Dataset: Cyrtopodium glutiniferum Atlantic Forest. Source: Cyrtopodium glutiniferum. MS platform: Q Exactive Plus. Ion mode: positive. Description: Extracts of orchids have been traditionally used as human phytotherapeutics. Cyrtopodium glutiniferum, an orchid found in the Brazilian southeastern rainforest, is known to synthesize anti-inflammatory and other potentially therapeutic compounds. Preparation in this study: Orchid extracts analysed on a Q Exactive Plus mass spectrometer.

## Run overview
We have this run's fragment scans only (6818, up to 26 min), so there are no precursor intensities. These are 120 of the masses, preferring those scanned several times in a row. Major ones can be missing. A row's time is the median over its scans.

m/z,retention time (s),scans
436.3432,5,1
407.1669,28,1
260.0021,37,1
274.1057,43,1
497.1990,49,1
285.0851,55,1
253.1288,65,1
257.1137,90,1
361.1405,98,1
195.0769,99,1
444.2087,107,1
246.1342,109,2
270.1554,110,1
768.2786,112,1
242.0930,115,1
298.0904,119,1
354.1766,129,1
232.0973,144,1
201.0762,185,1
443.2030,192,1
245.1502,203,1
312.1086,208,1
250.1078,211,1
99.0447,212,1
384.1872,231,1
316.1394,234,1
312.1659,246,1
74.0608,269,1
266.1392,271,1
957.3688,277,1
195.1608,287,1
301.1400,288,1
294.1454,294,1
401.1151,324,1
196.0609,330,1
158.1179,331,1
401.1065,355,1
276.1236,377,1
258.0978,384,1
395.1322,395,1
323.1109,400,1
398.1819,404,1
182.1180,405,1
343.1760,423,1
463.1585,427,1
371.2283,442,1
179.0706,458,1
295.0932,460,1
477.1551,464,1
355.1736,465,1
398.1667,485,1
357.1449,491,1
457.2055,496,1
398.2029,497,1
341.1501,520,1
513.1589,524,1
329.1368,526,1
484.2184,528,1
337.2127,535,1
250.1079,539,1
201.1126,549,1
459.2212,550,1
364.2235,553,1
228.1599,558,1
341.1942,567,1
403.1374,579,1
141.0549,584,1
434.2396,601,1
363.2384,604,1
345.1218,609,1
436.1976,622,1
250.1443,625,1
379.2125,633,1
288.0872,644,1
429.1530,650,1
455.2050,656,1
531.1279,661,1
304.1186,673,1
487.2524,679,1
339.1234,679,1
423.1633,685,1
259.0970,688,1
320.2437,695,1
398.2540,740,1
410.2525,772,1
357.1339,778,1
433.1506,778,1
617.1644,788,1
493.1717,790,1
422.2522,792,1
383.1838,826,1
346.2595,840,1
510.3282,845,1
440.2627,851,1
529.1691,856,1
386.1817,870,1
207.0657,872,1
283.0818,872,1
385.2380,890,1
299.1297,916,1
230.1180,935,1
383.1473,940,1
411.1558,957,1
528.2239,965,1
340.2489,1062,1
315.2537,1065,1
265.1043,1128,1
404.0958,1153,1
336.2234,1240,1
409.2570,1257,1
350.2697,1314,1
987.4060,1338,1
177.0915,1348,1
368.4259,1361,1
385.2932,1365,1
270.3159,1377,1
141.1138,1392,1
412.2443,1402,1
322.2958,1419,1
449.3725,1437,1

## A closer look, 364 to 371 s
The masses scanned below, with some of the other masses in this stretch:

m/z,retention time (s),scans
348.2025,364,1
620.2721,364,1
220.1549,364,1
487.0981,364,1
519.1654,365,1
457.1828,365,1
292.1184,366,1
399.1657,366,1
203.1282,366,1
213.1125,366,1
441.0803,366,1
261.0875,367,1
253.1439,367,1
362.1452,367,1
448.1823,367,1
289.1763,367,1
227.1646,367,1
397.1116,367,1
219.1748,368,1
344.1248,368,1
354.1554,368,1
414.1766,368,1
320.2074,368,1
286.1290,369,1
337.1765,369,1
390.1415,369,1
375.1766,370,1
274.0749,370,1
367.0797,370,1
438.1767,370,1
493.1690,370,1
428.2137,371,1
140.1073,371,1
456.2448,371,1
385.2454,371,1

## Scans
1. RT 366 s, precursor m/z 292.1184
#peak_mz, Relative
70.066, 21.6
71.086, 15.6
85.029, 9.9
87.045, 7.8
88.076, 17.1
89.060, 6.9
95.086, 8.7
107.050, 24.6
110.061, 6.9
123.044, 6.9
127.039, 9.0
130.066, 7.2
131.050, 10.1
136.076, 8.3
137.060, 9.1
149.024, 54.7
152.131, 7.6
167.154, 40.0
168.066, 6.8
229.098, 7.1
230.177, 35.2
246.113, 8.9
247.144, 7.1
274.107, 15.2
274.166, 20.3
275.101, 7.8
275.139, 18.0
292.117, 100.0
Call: Neutral losses: CH2O2 to 246.113, C6H10O5 to 130.066. By mass alone: 168.066 C8H10NO3+, 149.024 C8H5O3+, 136.076 C8H10NO+, 131.050 C9H7O+, 130.066 C9H8N+, 127.039 C6H7O3+, 110.061 C6H8NO+, 107.050 C7H7O+, 95.086 C7H11+, 89.060 C4H9O2+, 88.076 C4H10NO+, 87.045 C4H7O2+, 85.029 C4H5O2+, 71.086 C5H11+, 70.066 C4H8N+. No formula scored well. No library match.

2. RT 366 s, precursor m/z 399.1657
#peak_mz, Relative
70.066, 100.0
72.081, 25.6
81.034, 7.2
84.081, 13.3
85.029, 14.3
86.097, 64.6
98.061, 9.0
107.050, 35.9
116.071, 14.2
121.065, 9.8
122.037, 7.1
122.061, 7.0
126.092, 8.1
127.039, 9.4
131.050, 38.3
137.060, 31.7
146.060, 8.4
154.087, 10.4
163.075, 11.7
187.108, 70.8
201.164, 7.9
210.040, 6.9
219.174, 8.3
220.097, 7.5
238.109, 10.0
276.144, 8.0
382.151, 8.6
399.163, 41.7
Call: By mass alone: 154.087 C8H12NO2+, 146.060 C9H8NO+, 131.050 C9H7O+, 127.039 C6H7O3+, 126.092 C7H12NO+, 122.061 C7H8NO+, 121.065 C8H9O+, 116.071 C5H10NO2+, 107.050 C7H7O+, 98.061 C5H8NO+, 86.097 C5H12N+, 85.029 C4H5O2+, 84.081 C5H10N+, 81.034 C5H5O+, 72.081 C4H10N+. No formula scored well. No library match.

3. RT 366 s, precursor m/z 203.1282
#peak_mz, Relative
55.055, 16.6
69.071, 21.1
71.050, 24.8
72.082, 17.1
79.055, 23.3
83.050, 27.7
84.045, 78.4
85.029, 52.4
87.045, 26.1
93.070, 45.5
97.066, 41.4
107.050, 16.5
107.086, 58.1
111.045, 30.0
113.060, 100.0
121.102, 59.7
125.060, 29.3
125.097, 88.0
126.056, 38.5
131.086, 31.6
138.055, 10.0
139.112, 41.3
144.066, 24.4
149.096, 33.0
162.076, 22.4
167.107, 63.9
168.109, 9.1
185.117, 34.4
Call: Ion formula C10H19O4+; adduct and structure open. Estimated probability 1.00.
Peak formulas, by exact mass: 55.055 C4H7+ (loss of C6H12O4); 69.071 C5H9+ (loss of C5H10O4); 71.050 C4H7O+ (loss of C6H12O3); 79.055 C6H7+; 83.050 C5H7O+ (loss of C5H12O3); 85.029 C4H5O2+ (loss of C6H14O2); 87.045 C4H7O2+ (loss of C6H12O2); 93.070 C7H9+; 97.066 C6H9O+ (loss of C4H10O3); 107.050 C7H7O+; 107.086 C8H11+; 111.045 C6H7O2+; 113.060 C6H9O2+ (loss of C4H10O2); 121.102 C9H13+; 125.060 C7H9O2+; 125.097 C8H13O+ (loss of C2H6O3); 131.086 C10H11+; 139.112 C9H15O+ (loss of CH2O2 + H2O); 149.096 C10H13O+ (loss of 3 H2O); 167.107 C10H15O2+ (loss of 2 H2O); 185.117 C10H17O3+ (loss of H2O)

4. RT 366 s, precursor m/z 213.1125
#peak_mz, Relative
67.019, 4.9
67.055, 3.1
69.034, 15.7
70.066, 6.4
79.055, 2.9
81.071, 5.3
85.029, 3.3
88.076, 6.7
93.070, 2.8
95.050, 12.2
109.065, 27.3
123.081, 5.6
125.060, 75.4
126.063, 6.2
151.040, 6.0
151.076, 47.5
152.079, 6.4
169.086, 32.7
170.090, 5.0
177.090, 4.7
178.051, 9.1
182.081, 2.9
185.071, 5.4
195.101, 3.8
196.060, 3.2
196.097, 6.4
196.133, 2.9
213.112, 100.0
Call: Likely formula C11H16O4 ([M+H]+, ion C11H17O4+). Estimated probability 0.96.
Peak formulas, by exact mass: 67.019 C4H3O+ (loss of C7H14O3); 67.055 C5H7+ (loss of C6H10O4); 69.034 C4H5O+ (loss of C7H12O3); 81.071 C6H9+ (loss of C5H8O4); 85.029 C4H5O2+ (loss of C7H12O2); 95.050 C6H7O+ (loss of C5H10O3); 109.065 C7H9O+ (loss of C4H8O3); 123.081 C8H11O+ (loss of C3H6O3); 125.060 C7H9O2+ (loss of C4H8O2); 151.040 C8H7O3+; 151.076 C9H11O2+ (loss of C2H6O2); 169.086 C9H13O3+ (loss of C2H4O); 213.112 C11H17O4+ (precursor)

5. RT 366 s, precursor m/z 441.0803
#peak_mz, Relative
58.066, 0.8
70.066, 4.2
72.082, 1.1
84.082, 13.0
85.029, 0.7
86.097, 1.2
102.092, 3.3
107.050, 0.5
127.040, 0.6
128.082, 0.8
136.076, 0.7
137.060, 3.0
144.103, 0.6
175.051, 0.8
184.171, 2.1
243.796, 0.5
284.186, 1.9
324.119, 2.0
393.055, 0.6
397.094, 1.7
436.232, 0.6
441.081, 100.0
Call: By mass alone: 136.076 C8H10NO+, 128.082 C5H10N3O+, 102.092 C5H12NO+, 86.097 C5H12N+, 85.029 C4H5O2+, 84.082 C5H10N+, 72.082 C4H10N+, 58.066 C3H8N+. No formula scored well. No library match.

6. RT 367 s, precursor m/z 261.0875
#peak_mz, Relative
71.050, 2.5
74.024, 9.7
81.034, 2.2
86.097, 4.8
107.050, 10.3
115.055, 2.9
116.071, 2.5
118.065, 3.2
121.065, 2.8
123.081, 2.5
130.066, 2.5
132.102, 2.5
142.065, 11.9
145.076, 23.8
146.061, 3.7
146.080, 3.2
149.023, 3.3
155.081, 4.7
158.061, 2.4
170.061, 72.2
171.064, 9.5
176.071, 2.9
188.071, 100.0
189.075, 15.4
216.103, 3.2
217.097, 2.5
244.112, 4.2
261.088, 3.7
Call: [M+H]+ of C13H12N2O4; best candidate, uncertain: O=C(O)C1Cc2c([nH]c3ccccc23)C(C(=O)O)N1. Estimated probability 0.51.
Peak formulas, by exact mass: 74.024 C2H4NO2+ (loss of C11H9NO2); 107.050 C7H7O+ (loss of C6H6N2O3); 142.065 C10H8N+ (loss of C3H5NO4); 145.076 C9H9N2+ (loss of C4H4O4); 170.061 C11H8NO+ (loss of C2H5NO3); 188.071 C11H10NO2+ (loss of C2H3NO2); 261.088 C13H13N2O4+ (precursor)
Possible structures for C13H12N2O4 [M+H]+ (probability): 0.51 O=C(O)C1Cc2c([nH]c3ccccc23)C(C(=O)O)N1; 0.49 none of these

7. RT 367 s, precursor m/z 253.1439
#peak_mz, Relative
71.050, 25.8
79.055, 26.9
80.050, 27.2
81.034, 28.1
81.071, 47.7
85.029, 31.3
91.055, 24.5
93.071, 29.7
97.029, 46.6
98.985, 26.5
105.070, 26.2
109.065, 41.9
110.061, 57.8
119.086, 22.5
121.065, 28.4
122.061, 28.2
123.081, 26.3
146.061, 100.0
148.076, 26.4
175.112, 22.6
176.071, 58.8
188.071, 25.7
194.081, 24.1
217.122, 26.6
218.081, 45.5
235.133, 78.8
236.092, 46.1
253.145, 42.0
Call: Ion formula C14H21O4+; adduct and structure open. Estimated probability 0.99.
Peak formulas, by exact mass: 71.050 C4H7O+ (loss of C10H14O3); 79.055 C6H7+ (loss of C8H14O4); 81.034 C5H5O+ (loss of C9H16O3); 81.071 C6H9+ (loss of C8H12O4); 85.029 C4H5O2+ (loss of C10H16O2); 91.055 C7H7+ (loss of C7H14O4); 93.071 C7H9+ (loss of C7H12O4); 97.029 C5H5O2+ (loss of C9H16O2); 105.070 C8H9+ (loss of C6H12O4); 109.065 C7H9O+ (loss of C7H12O3); 119.086 C9H11+ (loss of C5H10O4); 121.065 C8H9O+ (loss of C6H12O3); 123.081 C8H11O+ (loss of C6H10O3); 175.112 C12H15O+ (loss of C2H6O3); 217.122 C14H17O2+ (loss of 2 H2O); 253.145 C14H21O4+ (precursor)

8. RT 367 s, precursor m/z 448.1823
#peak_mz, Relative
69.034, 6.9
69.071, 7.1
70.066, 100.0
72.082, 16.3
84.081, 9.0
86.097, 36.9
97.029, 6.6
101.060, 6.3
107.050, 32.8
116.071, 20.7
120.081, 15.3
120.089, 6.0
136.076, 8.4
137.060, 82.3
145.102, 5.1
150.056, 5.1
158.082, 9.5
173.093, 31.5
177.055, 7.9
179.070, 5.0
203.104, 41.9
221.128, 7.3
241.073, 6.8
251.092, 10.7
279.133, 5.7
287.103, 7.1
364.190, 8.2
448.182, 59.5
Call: Best ion formula, uncertain: C19H30NO11+. This ion alone may not settle the call. Estimated probability 0.90.
Peak formulas, by exact mass: 69.034 C4H5O+; 69.071 C5H9+; 70.066 C4H8N+; 72.082 C4H10N+; 84.081 C5H10N+; 86.097 C5H12N+; 97.029 C5H5O2+; 101.060 C5H9O2+; 107.050 C7H7O+; 116.071 C5H10NO2+; 120.081 C8H10N+; 136.076 C8H10NO+; 137.060 C8H9O2+; 145.102 C11H13+; 150.056 C8H8NO2+; 158.082 C7H12NO3+; 177.055 C10H9O3+; 179.070 C10H11O3+; 241.073 C11H13O6+; 251.092 C13H15O5+ (loss of C6H15NO6); 448.182 C19H30NO11+ (precursor)

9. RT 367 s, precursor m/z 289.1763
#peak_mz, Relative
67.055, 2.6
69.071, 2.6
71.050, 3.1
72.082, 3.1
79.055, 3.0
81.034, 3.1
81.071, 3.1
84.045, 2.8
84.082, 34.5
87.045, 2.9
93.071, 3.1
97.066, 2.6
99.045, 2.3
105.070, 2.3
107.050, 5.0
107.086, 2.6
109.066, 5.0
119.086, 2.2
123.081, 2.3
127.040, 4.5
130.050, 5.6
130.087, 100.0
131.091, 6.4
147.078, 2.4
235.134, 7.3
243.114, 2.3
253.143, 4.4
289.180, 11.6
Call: Likely formula C13H24N2O5 ([M+H]+, ion C13H25N2O5+). Estimated probability 0.96. Class: Carboxylic acids and derivatives.
Peak formulas, by exact mass: 84.082 C5H10N+; 107.050 C7H7O+; 109.066 C7H9O+ (loss of C6H16N2O4); 127.040 C6H7O3+ (loss of C7H18N2O2); 130.050 C5H8NO3+ (loss of C8H17NO2); 130.087 C6H12NO2+ (loss of C7H13NO3); 289.180 C13H25N2O5+ (precursor)

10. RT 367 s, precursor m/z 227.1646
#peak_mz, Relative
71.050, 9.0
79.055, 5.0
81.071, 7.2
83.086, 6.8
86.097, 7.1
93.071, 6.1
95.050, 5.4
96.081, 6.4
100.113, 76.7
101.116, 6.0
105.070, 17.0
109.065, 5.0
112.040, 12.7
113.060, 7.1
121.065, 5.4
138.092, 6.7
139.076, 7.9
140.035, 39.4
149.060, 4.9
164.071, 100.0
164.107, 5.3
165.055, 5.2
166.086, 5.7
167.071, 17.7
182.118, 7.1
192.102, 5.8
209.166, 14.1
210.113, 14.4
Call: Likely formula C13H22O3 ([M+H]+, ion C13H23O3+). Some main peaks are unassigned, so the spectrum may be mixed.

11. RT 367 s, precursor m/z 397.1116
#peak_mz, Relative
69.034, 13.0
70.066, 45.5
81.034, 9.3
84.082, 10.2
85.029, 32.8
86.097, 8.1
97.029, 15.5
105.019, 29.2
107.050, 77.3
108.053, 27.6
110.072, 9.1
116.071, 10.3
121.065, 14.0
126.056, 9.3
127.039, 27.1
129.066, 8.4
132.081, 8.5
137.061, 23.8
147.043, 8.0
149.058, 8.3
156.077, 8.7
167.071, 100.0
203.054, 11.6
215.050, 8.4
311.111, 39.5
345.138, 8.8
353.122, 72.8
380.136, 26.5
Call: Neutral losses: C3H2O3 to 311.111. By mass alone: 156.077 C6H10N3O2+, 137.061 C8H9O2+, 132.081 C9H10N+, 129.066 C5H9N2O2+, 127.039 C6H7O3+, 126.056 C6H8NO2+, 121.065 C8H9O+, 116.071 C5H10NO2+, 110.072 C5H8N3+, 107.050 C7H7O+, 105.019 C3H5O4+, 97.029 C5H5O2+, 86.097 C5H12N+, 85.029 C4H5O2+, 84.082 C5H10N+, 81.034 C5H5O+, 70.066 C4H8N+. Tentative formulas, best first: C14H17N6O8+ 0.11. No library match.

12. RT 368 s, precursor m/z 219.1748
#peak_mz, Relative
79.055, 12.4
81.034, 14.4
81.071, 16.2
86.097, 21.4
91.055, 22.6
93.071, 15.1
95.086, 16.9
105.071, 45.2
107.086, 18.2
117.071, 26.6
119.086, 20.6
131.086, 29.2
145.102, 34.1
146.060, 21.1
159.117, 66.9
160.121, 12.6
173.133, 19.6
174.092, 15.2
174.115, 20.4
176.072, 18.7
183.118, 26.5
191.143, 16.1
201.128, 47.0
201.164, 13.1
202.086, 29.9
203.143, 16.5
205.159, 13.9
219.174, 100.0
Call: Neutral losses: H2O to 201.164, C2H6O to 173.133. By mass alone: 173.133 C13H17+, 159.117 C12H15+, 145.102 C11H13+, 131.086 C10H11+, 119.086 C9H11+, 117.071 C9H9+, 107.086 C8H11+, 105.071 C8H9+, 95.086 C7H11+, 93.071 C7H9+, 91.055 C7H7+, 81.071 C6H9+, 81.034 C5H5O+, 79.055 C6H7+. No formula scored well. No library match.

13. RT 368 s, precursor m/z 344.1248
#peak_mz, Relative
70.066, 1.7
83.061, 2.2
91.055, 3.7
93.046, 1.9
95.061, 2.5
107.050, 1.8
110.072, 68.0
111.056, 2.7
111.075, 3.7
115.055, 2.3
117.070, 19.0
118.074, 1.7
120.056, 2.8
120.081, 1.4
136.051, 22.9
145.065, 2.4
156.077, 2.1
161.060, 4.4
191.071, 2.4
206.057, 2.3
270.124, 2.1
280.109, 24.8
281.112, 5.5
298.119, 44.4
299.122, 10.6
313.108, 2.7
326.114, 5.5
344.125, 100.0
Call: Likely formula C17H17N3O5 ([M+H]+, ion C17H18N3O5+). Estimated probability 0.81. Class: Carboxylic acids and derivatives.
Peak formulas, by exact mass: 91.055 C7H7+; 110.072 C5H8N3+; 117.070 C9H9+; 120.056 C6H6N3+; 136.051 C6H6N3O+; 161.060 C10H9O2+ (loss of C7H9N3O3); 280.109 C16H14N3O2+ (loss of CH2O2 + H2O); 298.119 C16H16N3O3+ (loss of CH2O2); 326.114 C17H16N3O4+ (loss of H2O); 344.125 C17H18N3O5+ (precursor)

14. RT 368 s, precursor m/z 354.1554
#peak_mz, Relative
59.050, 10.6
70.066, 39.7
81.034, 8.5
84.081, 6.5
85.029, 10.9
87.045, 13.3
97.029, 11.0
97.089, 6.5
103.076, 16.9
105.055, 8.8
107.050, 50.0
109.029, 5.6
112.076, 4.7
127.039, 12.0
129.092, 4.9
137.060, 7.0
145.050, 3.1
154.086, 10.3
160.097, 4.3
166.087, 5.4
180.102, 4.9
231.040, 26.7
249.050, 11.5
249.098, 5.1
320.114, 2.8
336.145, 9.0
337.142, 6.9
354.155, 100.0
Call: Best ion formula, uncertain: C17H24NO7+. Estimated probability 0.61.
Peak formulas, by exact mass: 59.050 C3H7O+; 70.066 C4H8N+; 81.034 C5H5O+; 84.081 C5H10N+; 85.029 C4H5O2+; 87.045 C4H7O2+; 97.029 C5H5O2+; 103.076 C5H11O2+; 105.055 C4H9O3+; 107.050 C7H7O+; 109.029 C6H5O2+; 112.076 C6H10NO+; 127.039 C6H7O3+; 129.092 C7H13O2+; 137.060 C8H9O2+; 145.050 C6H9O4+; 154.086 C8H12NO2+; 160.097 C7H14NO3+ (loss of C10H10O4); 166.087 C9H12NO2+ (loss of C8H12O5); 180.102 C10H14NO2+ (loss of C7H10O5); 249.098 C10H17O7+ (loss of C7H7N); 320.114 C16H18NO6+; 354.155 C17H24NO7+ (precursor)

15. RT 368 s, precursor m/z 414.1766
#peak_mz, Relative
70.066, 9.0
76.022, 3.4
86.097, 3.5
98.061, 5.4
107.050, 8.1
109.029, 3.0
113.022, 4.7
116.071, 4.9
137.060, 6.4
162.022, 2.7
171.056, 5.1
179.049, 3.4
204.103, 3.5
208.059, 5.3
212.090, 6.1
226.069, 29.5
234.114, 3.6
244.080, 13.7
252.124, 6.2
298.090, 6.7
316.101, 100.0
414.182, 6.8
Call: Best ion formula, uncertain: C19H28NO9+. A better scan would help confirm this.

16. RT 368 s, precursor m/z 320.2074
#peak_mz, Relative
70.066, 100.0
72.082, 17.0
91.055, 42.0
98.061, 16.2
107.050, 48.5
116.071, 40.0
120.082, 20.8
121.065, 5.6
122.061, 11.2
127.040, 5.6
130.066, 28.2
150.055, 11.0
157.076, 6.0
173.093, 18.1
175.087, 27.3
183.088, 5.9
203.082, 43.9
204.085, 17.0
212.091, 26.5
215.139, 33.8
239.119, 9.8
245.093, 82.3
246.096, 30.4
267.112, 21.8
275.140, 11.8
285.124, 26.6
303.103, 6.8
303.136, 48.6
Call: By mass alone: 120.082 C8H10N+, 116.071 C5H10NO2+, 107.050 C7H7O+, 98.061 C5H8NO+, 91.055 C7H7+, 72.082 C4H10N+, 70.066 C4H8N+. No formula scored well. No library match.

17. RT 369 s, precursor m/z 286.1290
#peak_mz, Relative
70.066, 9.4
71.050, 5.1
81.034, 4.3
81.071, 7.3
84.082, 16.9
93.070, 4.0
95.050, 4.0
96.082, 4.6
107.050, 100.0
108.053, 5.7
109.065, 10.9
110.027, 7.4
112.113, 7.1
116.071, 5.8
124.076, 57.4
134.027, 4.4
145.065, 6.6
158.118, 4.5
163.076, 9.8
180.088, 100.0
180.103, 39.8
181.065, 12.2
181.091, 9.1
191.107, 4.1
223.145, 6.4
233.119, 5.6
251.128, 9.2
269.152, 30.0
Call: Likely formula C13H19NO6 ([M+H]+, ion C13H20NO6+). Estimated probability 0.78.
Peak formulas, by exact mass: 70.066 C4H8N+; 71.050 C4H7O+; 81.034 C5H5O+; 81.071 C6H9+; 84.082 C5H10N+; 93.070 C7H9+ (loss of C6H11NO6); 96.082 C6H10N+ (loss of C7H10O6); 107.050 C7H7O+ (loss of C6H13NO5); 109.065 C7H9O+ (loss of C6H11NO5); 112.113 C7H14N+ (loss of C6H6O6); 116.071 C5H10NO2+ (loss of C8H10O4); 124.076 C7H10NO+ (loss of C6H10O5); 145.065 C10H9O+; 158.118 C8H16NO2+ (loss of C5H4O4); 163.076 C10H11O2+ (loss of C3H9NO4); 180.088 C6H14NO5+ (loss of C7H6O); 180.103 C10H14NO2+ (loss of C3H6O4); 191.107 C12H15O2+ (loss of CH5NO4)

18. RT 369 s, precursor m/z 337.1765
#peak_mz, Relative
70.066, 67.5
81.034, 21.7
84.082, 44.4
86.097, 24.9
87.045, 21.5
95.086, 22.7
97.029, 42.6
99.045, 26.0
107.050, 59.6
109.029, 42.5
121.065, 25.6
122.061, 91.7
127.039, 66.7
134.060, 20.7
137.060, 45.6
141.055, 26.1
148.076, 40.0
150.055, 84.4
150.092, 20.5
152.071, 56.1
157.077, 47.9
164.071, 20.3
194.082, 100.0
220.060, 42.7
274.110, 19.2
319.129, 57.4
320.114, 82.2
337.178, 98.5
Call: By mass alone: 157.077 C10H9N2+, 152.071 C8H10NO2+, 150.092 C9H12NO+, 150.055 C8H8NO2+, 141.055 C7H9O3+, 134.060 C8H8NO+, 127.039 C6H7O3+, 122.061 C7H8NO+, 121.065 C8H9O+, 109.029 C6H5O2+, 107.050 C7H7O+, 99.045 C5H7O2+, 97.029 C5H5O2+, 95.086 C7H11+, 87.045 C4H7O2+, 86.097 C5H12N+, 84.082 C5H10N+, 81.034 C5H5O+, 70.066 C4H8N+. Tentative formulas, best first: C17H25N2O5+ 0.35. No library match.

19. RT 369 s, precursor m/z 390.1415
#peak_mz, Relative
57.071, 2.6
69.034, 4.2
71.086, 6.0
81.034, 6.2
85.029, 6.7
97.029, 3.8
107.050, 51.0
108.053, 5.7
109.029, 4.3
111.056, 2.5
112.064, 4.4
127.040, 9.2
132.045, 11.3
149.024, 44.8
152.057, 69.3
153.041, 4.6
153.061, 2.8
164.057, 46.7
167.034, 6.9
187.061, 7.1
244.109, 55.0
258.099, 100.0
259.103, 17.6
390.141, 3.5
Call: Tentatively O=c1[nH]c(NCc2ccc(O)cc2)nc2c1ncn2C1OC(CO)C(O)C1O or a related isomer (C17H19N5O6, [M+H]+). Estimated probability 0.52. Class: Purine nucleosides.
Peak formulas, by exact mass: 69.034 C4H5O+; 71.086 C5H11+; 81.034 C5H5O+; 85.029 C4H5O2+; 107.050 C7H7O+; 109.029 C6H5O2+; 127.040 C6H7O3+; 132.045 C8H6NO+; 149.024 C8H5O3+; 152.057 C5H6N5O+; 167.034 C8H7O4+; 187.061 C8H11O5+; 244.109 C13H14N3O2+ (loss of C4H6N2O4); 258.099 C12H12N5O2+ (loss of C5H8O4); 390.141 C17H20N5O6+ (precursor)
Possible structures for C17H19N5O6 [M+H]+ (probability): 0.36 O=c1[nH]c(NCc2ccc(O)cc2)nc2c1ncn2C1OC(CO)C(O)C1O; 0.64 none of these

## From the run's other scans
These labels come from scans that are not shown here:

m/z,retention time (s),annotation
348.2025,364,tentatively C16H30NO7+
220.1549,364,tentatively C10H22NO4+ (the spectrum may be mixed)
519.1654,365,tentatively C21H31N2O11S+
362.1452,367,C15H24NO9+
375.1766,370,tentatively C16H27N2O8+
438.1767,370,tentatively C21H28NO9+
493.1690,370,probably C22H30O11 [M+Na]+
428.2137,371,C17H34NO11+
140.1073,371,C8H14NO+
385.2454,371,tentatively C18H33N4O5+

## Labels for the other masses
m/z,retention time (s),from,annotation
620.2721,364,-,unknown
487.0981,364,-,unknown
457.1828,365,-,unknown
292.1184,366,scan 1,unknown
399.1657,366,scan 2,unknown
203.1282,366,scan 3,C10H19O4+
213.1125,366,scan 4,probably C11H16O4 [M+H]+
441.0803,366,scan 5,unknown
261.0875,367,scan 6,"tentatively O=C(O)C1Cc2c([nH]c3ccccc23)C(C(=O)O)N1, C13H12N2O4 [M+H]+"
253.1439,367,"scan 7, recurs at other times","C14H21O4+ (perhaps background, or a peak's tail)"
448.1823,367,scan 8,tentatively C19H30NO11+
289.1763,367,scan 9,probably C13H24N2O5 [M+H]+
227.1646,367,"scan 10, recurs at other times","probably C13H22O3 [M+H]+ (the spectrum may be mixed) (perhaps background, or a peak's tail)"
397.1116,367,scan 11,unknown
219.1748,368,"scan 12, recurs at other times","unknown (perhaps background, or a peak's tail)"
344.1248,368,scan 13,probably C17H17N3O5 [M+H]+
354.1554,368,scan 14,tentatively C17H24NO7+
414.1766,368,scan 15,tentatively C19H28NO9+
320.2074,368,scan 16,unknown
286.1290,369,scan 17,probably C13H19NO6 [M+H]+
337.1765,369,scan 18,unknown
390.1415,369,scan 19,"tentatively O=c1[nH]c(NCc2ccc(O)cc2)nc2c1ncn2C1OC(CO)C(O)C1O or an isomer, C17H19N5O6 [M+H]+"
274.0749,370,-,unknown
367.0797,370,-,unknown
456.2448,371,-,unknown